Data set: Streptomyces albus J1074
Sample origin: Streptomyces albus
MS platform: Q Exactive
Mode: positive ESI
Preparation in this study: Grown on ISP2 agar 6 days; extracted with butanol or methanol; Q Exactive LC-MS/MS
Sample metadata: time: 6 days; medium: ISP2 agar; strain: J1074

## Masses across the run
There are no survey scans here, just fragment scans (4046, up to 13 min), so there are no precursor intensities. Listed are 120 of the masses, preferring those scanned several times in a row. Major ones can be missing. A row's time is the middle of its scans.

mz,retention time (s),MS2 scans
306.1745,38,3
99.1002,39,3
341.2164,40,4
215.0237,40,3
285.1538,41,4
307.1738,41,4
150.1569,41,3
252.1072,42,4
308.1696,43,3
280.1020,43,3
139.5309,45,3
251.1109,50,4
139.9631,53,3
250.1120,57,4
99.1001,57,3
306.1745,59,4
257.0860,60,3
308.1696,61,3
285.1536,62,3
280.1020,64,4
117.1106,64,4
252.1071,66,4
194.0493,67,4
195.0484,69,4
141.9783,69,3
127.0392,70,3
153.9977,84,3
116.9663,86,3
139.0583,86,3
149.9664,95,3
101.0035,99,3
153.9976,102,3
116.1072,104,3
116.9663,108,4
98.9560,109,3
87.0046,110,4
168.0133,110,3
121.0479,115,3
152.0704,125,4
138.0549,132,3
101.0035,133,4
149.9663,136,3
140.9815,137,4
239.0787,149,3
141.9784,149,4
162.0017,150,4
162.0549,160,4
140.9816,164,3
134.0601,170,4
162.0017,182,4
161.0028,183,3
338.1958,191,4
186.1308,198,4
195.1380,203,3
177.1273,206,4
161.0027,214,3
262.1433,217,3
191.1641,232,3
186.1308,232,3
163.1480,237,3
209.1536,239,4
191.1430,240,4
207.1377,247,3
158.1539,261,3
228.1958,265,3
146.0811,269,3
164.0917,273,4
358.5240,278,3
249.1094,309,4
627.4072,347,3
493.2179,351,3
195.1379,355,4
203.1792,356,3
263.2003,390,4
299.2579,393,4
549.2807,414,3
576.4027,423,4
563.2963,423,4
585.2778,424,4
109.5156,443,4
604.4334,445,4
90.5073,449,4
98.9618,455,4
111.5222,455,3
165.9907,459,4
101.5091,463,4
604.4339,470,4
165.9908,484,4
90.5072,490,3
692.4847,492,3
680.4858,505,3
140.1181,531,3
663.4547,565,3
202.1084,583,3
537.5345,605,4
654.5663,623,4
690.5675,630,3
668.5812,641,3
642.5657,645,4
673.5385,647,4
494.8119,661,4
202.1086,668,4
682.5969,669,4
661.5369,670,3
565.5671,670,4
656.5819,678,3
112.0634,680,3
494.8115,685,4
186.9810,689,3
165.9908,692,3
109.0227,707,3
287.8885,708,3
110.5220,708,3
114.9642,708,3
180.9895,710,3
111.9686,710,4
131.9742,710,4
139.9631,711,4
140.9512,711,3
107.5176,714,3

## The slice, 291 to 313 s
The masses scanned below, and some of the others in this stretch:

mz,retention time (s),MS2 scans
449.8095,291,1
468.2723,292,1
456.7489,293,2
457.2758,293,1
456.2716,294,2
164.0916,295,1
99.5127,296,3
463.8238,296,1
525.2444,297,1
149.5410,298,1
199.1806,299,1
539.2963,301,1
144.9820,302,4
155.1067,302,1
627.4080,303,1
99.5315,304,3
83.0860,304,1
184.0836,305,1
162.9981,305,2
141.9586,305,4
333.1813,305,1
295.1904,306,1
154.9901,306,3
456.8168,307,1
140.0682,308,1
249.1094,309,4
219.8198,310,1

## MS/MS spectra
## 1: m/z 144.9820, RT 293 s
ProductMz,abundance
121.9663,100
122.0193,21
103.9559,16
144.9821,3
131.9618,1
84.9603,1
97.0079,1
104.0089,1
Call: Likely inorganic or metal-containing ion.

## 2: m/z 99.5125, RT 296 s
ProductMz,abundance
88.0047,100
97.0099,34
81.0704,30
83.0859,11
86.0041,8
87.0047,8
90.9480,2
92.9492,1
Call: No confident match or formula.

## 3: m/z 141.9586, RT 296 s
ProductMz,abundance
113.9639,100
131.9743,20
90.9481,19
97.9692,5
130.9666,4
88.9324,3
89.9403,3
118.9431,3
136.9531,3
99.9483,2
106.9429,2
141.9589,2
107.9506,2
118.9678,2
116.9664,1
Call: Likely inorganic or metal-containing ion.

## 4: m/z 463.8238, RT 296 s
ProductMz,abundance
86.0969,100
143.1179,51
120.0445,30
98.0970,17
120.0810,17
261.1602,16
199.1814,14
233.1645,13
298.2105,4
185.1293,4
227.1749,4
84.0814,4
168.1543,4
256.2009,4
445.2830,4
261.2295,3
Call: Fragments with one fitting formula: 143.1179 C7H15N2O+, 120.0810 C8H10N+, 98.0970 C6H12N+, 86.0969 C5H12N+. Commonly read as 120.0810 (phenylalanine immonium), 86.0969 (leucine or isoleucine immonium), though other structures fit.

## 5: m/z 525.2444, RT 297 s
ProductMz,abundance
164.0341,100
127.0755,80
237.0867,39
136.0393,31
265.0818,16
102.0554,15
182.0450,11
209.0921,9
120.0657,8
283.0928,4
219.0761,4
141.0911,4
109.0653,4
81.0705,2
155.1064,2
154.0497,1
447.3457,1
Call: Composition C25H37N2O10+; not identified further.
Peak formulas, by exact mass: 283.0928: C12H15N2O6+; 265.0818: C12H13N2O5+; 237.0867: C11H13N2O4+; 219.0761: C11H11N2O3+; 209.0921: C10H13N2O3+; 182.0450: C8H8NO4+; 164.0341: C8H6NO3+; 141.0911: C8H13O2+; 136.0393: C7H6NO2+; 127.0755: C7H11O2+; 120.0657: C4H10NO3+; 102.0554: C4H8NO2+

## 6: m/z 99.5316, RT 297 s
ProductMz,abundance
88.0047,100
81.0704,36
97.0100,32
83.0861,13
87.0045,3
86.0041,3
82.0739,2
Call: Unassigned.

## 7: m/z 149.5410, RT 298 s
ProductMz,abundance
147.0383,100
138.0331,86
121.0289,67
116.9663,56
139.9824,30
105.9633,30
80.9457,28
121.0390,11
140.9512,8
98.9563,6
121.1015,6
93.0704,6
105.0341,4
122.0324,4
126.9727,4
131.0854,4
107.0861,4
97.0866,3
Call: Unassigned.

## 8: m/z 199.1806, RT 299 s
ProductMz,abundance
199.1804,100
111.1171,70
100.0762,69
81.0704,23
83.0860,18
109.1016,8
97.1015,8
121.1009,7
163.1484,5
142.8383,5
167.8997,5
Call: Ion formula probably C11H23N2O+. Another ion of the same compound would help confirm this.
Peak formulas, by exact mass: 199.1804: precursor; 121.1009: C9H13+; 111.1171: C8H15+ loss of C3H8N2O; 109.1016: C8H13+ loss of C3H10N2O; 100.0762: C5H10NO+ loss of C6H13N; 97.1015: C7H13+; 83.0860: C6H11+; 81.0704: C6H9+

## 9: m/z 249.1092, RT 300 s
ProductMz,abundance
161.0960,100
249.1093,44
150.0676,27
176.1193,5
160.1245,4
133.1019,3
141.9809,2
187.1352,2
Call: Ion formula probably C12H18NaO4+. A better scan would help confirm this.
Peak formulas, by exact mass: 249.1093: precursor; 161.0960: C11H13O+; 150.0676: C9H10O2+•

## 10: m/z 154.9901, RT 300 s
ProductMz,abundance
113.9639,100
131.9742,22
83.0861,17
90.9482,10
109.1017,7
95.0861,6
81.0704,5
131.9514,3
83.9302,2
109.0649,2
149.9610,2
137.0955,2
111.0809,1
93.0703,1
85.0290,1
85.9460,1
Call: Probably not a sample metabolite as such: iron adduct ion, FeC4H7N2O+.

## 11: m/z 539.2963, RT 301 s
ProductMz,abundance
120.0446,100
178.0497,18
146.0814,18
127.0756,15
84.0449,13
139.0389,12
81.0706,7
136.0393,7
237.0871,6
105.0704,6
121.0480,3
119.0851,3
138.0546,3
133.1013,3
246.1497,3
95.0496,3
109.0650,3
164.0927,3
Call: Ion formula probably C27H43N2O9+.
Peak formulas, by exact mass: 237.0871: C11H13N2O4+; 178.0497: C9H8NO3+; 146.0814: C6H12NO3+; 139.0389: C7H7O3+; 136.0393: C7H6NO2+; 127.0756: C7H11O2+; 120.0446: C7H6NO+; 105.0704: C8H9+; 84.0449: C4H6NO+; 81.0706: C6H9+

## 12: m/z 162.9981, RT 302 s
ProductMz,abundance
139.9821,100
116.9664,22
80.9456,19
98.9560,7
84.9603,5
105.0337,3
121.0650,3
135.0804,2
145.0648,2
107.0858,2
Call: Likely inorganic or metal-containing ion.

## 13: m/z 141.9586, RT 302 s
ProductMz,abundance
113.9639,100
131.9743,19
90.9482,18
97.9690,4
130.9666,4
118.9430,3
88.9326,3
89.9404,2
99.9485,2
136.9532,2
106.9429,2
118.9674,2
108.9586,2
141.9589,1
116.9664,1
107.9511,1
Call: Likely inorganic or metal-containing ion.

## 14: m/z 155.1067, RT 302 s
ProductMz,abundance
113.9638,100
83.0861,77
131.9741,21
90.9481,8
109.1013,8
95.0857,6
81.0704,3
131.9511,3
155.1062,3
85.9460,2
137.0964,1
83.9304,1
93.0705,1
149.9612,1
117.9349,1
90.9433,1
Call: Composition C9H15O2+; not identified further. Some main peaks are unassigned, so the spectrum may be mixed.

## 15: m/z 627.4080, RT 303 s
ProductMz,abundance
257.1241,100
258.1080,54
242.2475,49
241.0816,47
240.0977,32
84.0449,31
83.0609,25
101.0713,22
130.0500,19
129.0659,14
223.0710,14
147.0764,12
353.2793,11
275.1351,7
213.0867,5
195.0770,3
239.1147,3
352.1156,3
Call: Likely formula C30H54N6O8 ([M+H]+, ion C30H55N6O8+). Class: Polypeptides.
Peak formulas, by exact mass: 275.1351: C10H19N4O5+; 258.1080: C10H16N3O5+; 242.2475: C15H32NO+; 241.0816: C10H13N2O5+; 240.0977: C10H14N3O4+; 223.0710: C10H11N2O4+; 213.0867: C9H13N2O4+; 147.0764: C5H11N2O3+; 130.0500: C5H8NO3+; 129.0659: C5H9N2O2+; 101.0713: C4H9N2O+; 84.0449: C4H6NO+; 83.0609: C4H7N2+

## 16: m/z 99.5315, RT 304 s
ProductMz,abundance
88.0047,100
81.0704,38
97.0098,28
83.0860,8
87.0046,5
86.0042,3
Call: Not annotated.

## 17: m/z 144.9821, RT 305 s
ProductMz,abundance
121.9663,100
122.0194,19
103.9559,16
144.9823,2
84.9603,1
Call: Likely inorganic or metal-containing ion.

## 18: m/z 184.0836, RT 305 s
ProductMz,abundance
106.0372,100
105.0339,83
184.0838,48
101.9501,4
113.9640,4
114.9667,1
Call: Composition C13H11O+; not identified further. What was isolated is the M+1 isotope of that ion.

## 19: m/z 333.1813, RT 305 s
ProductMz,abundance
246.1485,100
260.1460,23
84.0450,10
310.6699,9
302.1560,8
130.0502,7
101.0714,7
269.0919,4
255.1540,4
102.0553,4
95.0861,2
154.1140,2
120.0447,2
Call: Fragments with one fitting formula: 130.0502 C5H8NO3+, 101.0714 C4H9N2O+, 84.0450 C4H6NO+. Ranked ion formulas (unconfirmed): C18H25N2O4+ 0.28.

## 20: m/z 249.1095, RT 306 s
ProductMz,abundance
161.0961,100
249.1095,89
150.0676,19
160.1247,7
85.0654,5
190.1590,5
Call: Ion formula probably C12H18NaO4+. A better scan would help confirm this.
Peak formulas, by exact mass: 249.1095: precursor; 161.0961: C11H13O+; 150.0676: C9H10O2+•; 85.0654: C5H9O+

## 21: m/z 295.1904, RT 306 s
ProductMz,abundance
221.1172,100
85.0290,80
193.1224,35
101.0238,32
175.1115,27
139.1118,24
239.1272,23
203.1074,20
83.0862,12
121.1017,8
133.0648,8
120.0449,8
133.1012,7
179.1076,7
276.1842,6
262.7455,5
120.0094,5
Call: Likely formula C17H26O4 ([M+H]+, ion C17H27O4+).
Peak formulas, by exact mass: 221.1172: C13H17O3+ loss of C4H10O; 193.1224: C12H17O2+; 179.1076: C11H15O2+; 175.1115: C12H15O+; 139.1118: C9H15O+; 133.1012: C10H13+; 133.0648: C9H9O+; 121.1017: C9H13+; 101.0238: C4H5O3+; 85.0290: C4H5O2+; 83.0862: C6H11+

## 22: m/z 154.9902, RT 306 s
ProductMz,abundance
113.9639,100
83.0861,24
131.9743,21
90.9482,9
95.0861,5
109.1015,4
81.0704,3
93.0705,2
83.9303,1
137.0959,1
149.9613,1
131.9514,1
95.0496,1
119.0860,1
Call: Probably not a sample metabolite as such: iron adduct ion, FeC4H7N2O+.

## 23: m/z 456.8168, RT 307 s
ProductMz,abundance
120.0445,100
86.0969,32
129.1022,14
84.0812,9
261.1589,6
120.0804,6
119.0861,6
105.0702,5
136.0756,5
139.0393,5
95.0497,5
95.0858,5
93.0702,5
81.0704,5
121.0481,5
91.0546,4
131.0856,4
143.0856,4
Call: Fragments with one fitting formula: 136.0756 C8H10NO+, 129.1022 C6H13N2O+, 120.0804 C8H10N+, 119.0861 C9H11+, 105.0702 C8H9+, 86.0969 C5H12N+, 84.0812 C5H10N+. Commonly read as 86.0969 (leucine or isoleucine immonium), though other structures fit.

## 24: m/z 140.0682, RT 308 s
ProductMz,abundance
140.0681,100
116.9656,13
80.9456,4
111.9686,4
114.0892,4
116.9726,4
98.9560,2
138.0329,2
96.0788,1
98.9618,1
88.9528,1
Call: Likely inorganic or metal-containing ion.

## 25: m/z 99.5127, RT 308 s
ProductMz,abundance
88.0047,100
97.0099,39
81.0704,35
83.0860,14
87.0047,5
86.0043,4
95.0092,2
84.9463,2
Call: Unassigned.

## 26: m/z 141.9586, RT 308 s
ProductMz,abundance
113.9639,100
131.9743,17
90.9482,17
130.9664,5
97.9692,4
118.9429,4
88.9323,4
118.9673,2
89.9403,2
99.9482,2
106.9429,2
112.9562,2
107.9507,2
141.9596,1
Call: Likely inorganic or metal-containing ion.

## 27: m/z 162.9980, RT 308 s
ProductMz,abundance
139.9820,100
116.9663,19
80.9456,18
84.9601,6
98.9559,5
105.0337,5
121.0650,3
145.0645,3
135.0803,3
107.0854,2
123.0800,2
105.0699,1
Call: Likely inorganic or metal-containing ion.

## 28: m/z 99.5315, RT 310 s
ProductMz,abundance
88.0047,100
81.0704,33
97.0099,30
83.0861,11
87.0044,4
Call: Unassigned.

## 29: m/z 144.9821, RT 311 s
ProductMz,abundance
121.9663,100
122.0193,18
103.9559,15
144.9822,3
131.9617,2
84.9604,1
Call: Likely inorganic or metal-containing ion.

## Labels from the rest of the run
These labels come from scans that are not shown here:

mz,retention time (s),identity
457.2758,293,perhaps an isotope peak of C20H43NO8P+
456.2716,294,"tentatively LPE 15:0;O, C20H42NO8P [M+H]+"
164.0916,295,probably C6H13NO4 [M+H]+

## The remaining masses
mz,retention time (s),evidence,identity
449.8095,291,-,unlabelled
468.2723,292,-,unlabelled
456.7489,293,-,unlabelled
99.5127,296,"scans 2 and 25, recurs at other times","unlabelled (perhaps background, or a peak's tail)"
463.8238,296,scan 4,unlabelled
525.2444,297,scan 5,C25H37N2O10+
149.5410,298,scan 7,unlabelled
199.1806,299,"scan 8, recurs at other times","tentatively C11H23N2O+ (perhaps background, or a peak's tail)"
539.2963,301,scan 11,tentatively C27H43N2O9+
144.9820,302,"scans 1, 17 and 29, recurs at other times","probably an inorganic or metal-containing ion (perhaps background, or a peak's tail)"
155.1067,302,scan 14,probably C9H15O2+ (the spectrum may be mixed)
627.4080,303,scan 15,probably C30H54N6O8 [M+H]+
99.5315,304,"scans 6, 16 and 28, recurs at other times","unlabelled (perhaps background, or a peak's tail)"
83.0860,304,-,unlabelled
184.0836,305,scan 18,perhaps an isotope peak of C13H11O+
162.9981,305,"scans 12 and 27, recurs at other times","probably an inorganic or metal-containing ion (perhaps background, or a peak's tail)"
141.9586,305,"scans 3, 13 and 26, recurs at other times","probably an inorganic or metal-containing ion (perhaps background, or a peak's tail)"
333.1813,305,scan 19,unlabelled
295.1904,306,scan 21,probably C17H26O4 [M+H]+
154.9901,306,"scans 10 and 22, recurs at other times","probably an iron adduct ion (perhaps background, or a peak's tail)"
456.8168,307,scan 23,unlabelled
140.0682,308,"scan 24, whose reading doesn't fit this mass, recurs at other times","unlabelled (perhaps background, or a peak's tail)"
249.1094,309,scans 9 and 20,tentatively C12H18NaO4+
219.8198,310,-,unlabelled